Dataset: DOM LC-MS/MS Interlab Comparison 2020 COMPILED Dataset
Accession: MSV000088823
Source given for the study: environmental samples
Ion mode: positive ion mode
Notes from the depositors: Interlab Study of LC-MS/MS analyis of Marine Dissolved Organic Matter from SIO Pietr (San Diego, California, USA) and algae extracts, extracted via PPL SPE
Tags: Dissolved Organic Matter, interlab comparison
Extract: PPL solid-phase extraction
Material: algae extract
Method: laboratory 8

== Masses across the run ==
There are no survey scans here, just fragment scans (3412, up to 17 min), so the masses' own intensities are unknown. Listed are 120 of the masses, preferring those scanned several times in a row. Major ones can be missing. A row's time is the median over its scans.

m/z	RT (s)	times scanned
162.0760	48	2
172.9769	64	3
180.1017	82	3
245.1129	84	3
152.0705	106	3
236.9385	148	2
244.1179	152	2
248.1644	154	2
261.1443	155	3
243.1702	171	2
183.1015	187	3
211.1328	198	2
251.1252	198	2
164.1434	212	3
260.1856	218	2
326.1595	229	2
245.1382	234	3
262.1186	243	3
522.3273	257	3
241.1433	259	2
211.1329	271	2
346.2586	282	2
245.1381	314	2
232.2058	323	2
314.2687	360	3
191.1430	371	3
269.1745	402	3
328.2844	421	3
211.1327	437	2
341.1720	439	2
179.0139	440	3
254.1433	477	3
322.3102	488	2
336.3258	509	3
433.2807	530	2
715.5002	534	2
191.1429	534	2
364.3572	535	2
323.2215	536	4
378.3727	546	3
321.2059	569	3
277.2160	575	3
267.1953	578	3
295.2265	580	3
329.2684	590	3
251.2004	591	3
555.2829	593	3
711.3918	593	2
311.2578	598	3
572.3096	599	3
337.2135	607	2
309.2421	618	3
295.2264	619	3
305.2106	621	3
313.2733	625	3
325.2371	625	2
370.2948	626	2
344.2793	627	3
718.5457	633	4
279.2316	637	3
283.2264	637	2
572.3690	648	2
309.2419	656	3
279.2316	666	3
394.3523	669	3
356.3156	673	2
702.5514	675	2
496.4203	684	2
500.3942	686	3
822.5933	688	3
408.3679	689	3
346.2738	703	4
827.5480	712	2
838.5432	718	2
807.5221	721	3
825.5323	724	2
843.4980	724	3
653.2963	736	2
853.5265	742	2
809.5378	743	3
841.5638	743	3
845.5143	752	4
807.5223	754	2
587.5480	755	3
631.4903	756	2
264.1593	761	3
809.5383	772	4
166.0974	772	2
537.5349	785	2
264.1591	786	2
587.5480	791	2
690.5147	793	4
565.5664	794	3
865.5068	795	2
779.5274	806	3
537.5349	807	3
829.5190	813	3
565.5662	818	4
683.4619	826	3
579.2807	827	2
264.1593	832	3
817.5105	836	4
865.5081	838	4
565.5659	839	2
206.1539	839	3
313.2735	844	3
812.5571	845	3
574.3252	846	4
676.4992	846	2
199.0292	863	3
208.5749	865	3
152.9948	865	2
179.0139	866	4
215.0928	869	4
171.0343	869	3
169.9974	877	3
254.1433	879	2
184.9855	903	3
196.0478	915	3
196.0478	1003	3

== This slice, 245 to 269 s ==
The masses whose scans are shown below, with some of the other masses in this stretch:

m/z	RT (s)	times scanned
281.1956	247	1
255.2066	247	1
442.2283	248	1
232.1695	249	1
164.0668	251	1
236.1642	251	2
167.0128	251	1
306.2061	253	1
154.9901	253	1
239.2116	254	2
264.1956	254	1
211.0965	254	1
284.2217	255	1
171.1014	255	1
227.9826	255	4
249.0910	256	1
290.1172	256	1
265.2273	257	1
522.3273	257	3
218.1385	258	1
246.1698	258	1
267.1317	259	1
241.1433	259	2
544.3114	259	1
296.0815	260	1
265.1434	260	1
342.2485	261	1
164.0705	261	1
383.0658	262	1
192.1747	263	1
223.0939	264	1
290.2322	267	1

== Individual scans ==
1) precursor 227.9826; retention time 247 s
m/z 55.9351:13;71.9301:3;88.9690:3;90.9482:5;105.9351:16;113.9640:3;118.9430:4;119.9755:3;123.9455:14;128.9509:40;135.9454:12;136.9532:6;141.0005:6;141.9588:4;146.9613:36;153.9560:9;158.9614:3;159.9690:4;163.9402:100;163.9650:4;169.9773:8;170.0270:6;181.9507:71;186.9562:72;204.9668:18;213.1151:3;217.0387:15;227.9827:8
Reads as inorganic or metal-containing ion. (p = 0.80)

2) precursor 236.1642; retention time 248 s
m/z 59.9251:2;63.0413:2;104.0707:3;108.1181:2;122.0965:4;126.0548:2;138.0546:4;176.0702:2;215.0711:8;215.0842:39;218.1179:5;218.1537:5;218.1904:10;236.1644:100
Tentative composition C14H22NO2+.

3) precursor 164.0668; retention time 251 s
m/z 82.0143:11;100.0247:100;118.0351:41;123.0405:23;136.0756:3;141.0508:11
Reads as magnesium adduct ion (MgC6H10N3O+). (p = 0.56)

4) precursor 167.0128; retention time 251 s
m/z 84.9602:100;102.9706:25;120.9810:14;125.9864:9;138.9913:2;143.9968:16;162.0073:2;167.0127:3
Reads as inorganic or metal-containing ion. (p = 0.80)

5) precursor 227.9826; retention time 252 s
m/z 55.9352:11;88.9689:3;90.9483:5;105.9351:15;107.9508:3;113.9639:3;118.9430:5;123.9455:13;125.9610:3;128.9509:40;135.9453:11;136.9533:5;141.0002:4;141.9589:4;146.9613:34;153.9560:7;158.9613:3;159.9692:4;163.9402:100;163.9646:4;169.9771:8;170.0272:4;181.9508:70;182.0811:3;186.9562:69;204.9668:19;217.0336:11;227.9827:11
Reads as inorganic or metal-containing ion. (p = 0.80)

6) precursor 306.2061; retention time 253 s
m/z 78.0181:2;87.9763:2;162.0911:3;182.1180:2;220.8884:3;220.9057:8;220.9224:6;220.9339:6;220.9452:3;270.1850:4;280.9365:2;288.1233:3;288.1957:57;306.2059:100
Likely formula C18H27NO3 ([M+H]+, ion C18H28NO3+). (p = 0.87).
Candidates for C18H27NO3 [M+H]+, with the chance of each:
  COc1cc2c(cc1O)CCN1CC(CC(C)C)C(O)CC21 11%
  CC(C)CC1CN2CCc3cc(O)c(CO)cc3C2CC1O 7%
  CC(=O)C1=C2C3CC(O)C4CCCN(CC1)C24CC(C)C3O 6%
  CC(C)CC1CN2CCc3cc(CO)c(O)cc3C2CC1O 6%
  none of these 70%
Peak assignments:
  162.0911: C10H12NO+
  270.1850: C18H24NO+ loss of 2 H2O
  288.1957: C18H26NO2+ loss of H2O
  306.2059: precursor

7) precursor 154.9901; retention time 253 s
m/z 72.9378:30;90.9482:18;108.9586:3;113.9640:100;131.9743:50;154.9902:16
Reads as inorganic or metal-containing ion. (p = 0.80)

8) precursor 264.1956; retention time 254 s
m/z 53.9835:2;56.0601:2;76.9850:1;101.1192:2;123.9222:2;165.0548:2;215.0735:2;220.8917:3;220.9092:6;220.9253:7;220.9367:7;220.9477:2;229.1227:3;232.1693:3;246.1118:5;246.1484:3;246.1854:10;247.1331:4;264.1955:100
Tentative composition C16H26NO2+.

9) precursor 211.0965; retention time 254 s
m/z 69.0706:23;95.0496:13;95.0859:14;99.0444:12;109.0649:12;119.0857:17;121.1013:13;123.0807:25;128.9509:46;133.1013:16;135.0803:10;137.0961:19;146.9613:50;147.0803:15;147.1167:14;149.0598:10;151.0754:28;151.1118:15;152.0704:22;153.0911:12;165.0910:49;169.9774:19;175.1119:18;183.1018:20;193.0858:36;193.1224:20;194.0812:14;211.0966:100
The ion is C11H15O4+. (p = 0.97).
Peak assignments:
  69.0706: C5H9+
  95.0496: C6H7O+
  95.0859: C7H11+
  99.0444: C5H7O2+
  109.0649: C7H9O+
  119.0857: C9H11+ loss of C2H4O4
  121.1013: C9H13+ loss of C2H2O4
  123.0807: C8H11O+ loss of C3H4O3
  133.1013: C10H13+ loss of CH2O4
  135.0803: C9H11O+ loss of C2H4O3
  137.0961: C9H13O+ loss of C2H2O3
  147.0803: C10H11O+ loss of CH2O2 + H2O
  149.0598: C9H9O2+ loss of C2H6O2
  151.0754: C9H11O2+ loss of C2H4O2
  153.0911: C9H13O2+ loss of C2H2O2
  165.0910: C10H13O2+ loss of CH2O2
  183.1018: C10H15O3+ loss of CO
  193.0858: C11H13O3+ loss of H2O
  211.0966: precursor

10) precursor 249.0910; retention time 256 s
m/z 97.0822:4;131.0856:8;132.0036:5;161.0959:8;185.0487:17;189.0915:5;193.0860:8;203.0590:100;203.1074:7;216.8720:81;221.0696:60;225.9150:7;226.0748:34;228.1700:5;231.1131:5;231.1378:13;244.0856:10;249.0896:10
No confident formula. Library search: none.

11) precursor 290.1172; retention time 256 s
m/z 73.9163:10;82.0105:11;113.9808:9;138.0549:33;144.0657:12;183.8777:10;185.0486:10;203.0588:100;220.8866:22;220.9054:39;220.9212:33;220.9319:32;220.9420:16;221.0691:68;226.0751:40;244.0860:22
Small ions: 144.0657 C6H10NO3+, 138.0549 C7H8NO2+. No confident formula. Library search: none.

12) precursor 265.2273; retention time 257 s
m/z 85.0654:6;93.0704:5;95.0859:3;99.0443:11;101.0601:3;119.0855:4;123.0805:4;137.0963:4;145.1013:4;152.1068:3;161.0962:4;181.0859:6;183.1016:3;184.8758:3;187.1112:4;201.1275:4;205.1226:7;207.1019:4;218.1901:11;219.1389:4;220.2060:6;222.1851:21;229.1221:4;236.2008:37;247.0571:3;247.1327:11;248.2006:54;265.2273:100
Tentative composition C16H29N2O+. (p = 0.59).
Peak assignments:
  85.0654: C5H9O+
  93.0704: C7H9+
  95.0859: C7H11+
  119.0855: C9H11+
  123.0805: C8H11O+
  137.0963: C9H13O+
  145.1013: C11H13+
  152.1068: C9H14NO+
  218.1901: C15H24N+ loss of CH5NO
  220.2060: C15H26N+ loss of CH3NO
  222.1851: C14H24NO+ loss of C2H5N
  236.2008: C15H26NO+ loss of CH3N
  248.2006: C16H26NO+ loss of NH3
  265.2273: precursor

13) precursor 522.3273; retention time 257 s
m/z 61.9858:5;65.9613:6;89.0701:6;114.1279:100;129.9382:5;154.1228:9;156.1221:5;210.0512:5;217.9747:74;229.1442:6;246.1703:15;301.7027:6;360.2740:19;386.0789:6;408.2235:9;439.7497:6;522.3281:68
Likely formula C25H47NO10 ([M+H]+, ion C25H48NO10+). This scan alone may not settle the call. (p = 0.80).
Peak assignments:
  114.1279: C7H16N+
  154.1228: C9H16NO+
  229.1442: C12H21O4+
  246.1703: C12H24NO4+
  360.2740: C19H38NO5+
  408.2235: C18H34NO9+
  522.3281: precursor

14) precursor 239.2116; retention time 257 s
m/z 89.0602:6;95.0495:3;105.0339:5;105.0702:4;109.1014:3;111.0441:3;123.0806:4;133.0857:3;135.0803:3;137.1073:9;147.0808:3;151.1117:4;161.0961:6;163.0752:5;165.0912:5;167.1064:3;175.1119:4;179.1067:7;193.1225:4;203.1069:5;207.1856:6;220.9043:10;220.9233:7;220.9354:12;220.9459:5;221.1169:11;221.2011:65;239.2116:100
Likely formula C14H26N2O ([M+H]+, ion C14H27N2O+). This scan alone may not settle the call. (p = 0.88).
Peak assignments:
  95.0495: C6H7O+
  105.0339: C7H5O+
  105.0702: C8H9+
  109.1014: C8H13+
  123.0806: C8H11O+
  137.1073: C8H13N2+
  151.1117: C10H15O+ loss of C4H12N2
  207.1856: C13H23N2+ loss of CH4O
  221.2011: C14H25N2+ loss of H2O
  239.2116: precursor

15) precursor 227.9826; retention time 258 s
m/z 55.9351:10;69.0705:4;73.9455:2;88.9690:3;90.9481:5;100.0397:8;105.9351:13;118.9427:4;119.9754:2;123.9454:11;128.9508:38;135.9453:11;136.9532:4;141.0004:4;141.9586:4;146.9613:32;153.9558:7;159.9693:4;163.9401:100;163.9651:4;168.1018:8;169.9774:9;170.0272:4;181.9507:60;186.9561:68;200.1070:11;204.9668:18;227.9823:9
Reads as inorganic or metal-containing ion. (p = 0.80)

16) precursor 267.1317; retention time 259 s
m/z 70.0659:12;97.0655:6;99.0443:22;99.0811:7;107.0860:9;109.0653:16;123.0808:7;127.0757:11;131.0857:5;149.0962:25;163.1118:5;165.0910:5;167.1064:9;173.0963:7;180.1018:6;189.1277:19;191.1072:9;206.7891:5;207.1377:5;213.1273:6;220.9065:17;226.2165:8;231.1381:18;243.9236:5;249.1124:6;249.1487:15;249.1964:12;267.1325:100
Likely formula C11H20N2O4 ([M+Na]+, ion C11H20N2NaO4+). This ion alone may not settle the call. (p = 0.75).
Peak assignments:
  70.0659: C4H8N+
  97.0655: C6H9O+
  99.0443: C5H7O2+
  99.0811: C6H11O+
  107.0860: C8H11+
  109.0653: C7H9O+
  123.0808: C8H11O+
  127.0757: C7H11O2+
  131.0857: C10H11+
  149.0962: C10H13O+
  165.0910: C10H13O2+
  167.1064: C10H15O2+
  180.1018: C10H14NO2+
  267.1325: precursor

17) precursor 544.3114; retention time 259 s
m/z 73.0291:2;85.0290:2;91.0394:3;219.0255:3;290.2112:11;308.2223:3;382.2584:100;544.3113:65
Tentative composition C27H46NO10+. (p = 0.68).
Peak assignments:
  290.2112: C18H28NO2+
  382.2584: C21H36NO5+
  544.3113: precursor

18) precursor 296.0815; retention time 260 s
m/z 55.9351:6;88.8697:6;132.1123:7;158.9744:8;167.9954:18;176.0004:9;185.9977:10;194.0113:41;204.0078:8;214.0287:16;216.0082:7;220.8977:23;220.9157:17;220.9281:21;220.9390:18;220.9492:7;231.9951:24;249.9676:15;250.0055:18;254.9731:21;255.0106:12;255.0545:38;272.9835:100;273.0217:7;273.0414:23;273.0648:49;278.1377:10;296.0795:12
Reads as iron adduct ion (FeC9H23N3O2Cl+). (p = 0.65)

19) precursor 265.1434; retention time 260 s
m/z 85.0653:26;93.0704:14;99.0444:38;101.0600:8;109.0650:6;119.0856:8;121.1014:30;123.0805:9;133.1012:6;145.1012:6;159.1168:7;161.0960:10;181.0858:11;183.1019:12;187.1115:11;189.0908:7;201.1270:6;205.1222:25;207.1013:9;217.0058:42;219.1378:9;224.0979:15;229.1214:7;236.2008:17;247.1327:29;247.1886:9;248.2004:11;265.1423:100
The ion is C15H21O4+. (p = 1.00).
Peak assignments:
  85.0653: C5H9O+
  93.0704: C7H9+
  99.0444: C5H7O2+
  101.0600: C5H9O2+
  109.0650: C7H9O+
  119.0856: C9H11+
  121.1014: C9H13+
  123.0805: C8H11O+
  133.1012: C10H13+
  145.1012: C11H13+
  159.1168: C12H15+
  161.0960: C11H13O+
  181.0858: C10H13O3+ loss of C5H8O
  183.1019: C10H15O3+ loss of C5H6O
  187.1115: C13H15O+ loss of C2H6O3
  189.0908: C12H13O2+ loss of C3H8O2
  201.1270: C14H17O+ loss of CH2O2 + H2O
  205.1222: C13H17O2+ loss of C2H4O2
  207.1013: C12H15O3+ loss of C3H6O
  219.1378: C14H19O2+ loss of CH2O2
  247.1327: C15H19O3+ loss of H2O
  265.1423: precursor

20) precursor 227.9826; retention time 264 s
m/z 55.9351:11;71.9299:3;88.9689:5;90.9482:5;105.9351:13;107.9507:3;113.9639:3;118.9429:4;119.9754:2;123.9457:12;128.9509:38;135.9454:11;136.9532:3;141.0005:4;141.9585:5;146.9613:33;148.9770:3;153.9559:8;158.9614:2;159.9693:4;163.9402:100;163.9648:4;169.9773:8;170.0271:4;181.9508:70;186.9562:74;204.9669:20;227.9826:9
Reads as inorganic or metal-containing ion. (p = 0.80)

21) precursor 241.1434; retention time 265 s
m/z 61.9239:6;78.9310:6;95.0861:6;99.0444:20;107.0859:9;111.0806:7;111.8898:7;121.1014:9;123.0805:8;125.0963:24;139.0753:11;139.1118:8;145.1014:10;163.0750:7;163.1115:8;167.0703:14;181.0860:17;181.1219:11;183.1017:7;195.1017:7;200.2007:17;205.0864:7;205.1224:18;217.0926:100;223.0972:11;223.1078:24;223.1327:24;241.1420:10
Tentative composition C13H21O4+.

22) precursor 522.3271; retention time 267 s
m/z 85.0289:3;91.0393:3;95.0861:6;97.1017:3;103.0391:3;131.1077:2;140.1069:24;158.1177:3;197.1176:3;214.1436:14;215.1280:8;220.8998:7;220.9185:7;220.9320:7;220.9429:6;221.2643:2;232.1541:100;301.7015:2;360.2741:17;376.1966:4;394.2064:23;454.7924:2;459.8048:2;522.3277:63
Likely formula C25H47NO10 ([M+H]+, ion C25H48NO10+). (p = 0.84). Class: Fatty Acyls.
Peak assignments:
  95.0861: C7H11+
  140.1069: C8H14NO+
  214.1436: C11H20NO3+
  215.1280: C11H19O4+
  232.1541: C11H22NO4+
  360.2741: C19H38NO5+
  522.3277: precursor

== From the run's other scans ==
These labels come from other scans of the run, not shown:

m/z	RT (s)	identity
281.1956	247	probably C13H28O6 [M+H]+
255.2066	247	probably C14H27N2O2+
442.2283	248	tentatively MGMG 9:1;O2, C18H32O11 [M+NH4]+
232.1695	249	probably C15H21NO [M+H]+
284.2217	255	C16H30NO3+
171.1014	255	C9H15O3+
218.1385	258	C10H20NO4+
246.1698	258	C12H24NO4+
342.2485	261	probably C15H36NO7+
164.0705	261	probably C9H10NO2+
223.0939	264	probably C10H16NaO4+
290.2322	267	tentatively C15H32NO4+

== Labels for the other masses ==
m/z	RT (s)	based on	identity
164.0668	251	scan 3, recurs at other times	probably a magnesium adduct ion (perhaps background, or a peak's tail)
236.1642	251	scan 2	tentatively C14H22NO2+
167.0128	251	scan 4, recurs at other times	probably an inorganic or metal-containing ion (perhaps background, or a peak's tail)
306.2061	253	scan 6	probably C18H27NO3 [M+H]+
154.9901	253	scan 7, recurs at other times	probably an inorganic or metal-containing ion (perhaps background, or a peak's tail)
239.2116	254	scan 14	probably C14H26N2O [M+H]+
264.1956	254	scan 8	tentatively C16H26NO2+
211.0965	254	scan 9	C11H15O4+
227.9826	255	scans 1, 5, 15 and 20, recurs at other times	probably an inorganic or metal-containing ion (perhaps background, or a peak's tail)
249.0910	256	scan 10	unlabelled
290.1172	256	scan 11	unlabelled
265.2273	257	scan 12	tentatively C16H29N2O+
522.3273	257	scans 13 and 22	probably C25H47NO10 [M+H]+
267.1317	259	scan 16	probably C11H20N2O4 [M+Na]+
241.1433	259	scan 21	tentatively C13H21O4+
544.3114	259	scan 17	tentatively C27H46NO10+
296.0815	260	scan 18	probably an iron adduct ion
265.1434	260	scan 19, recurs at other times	C15H21O4+ (perhaps background, or a peak's tail)
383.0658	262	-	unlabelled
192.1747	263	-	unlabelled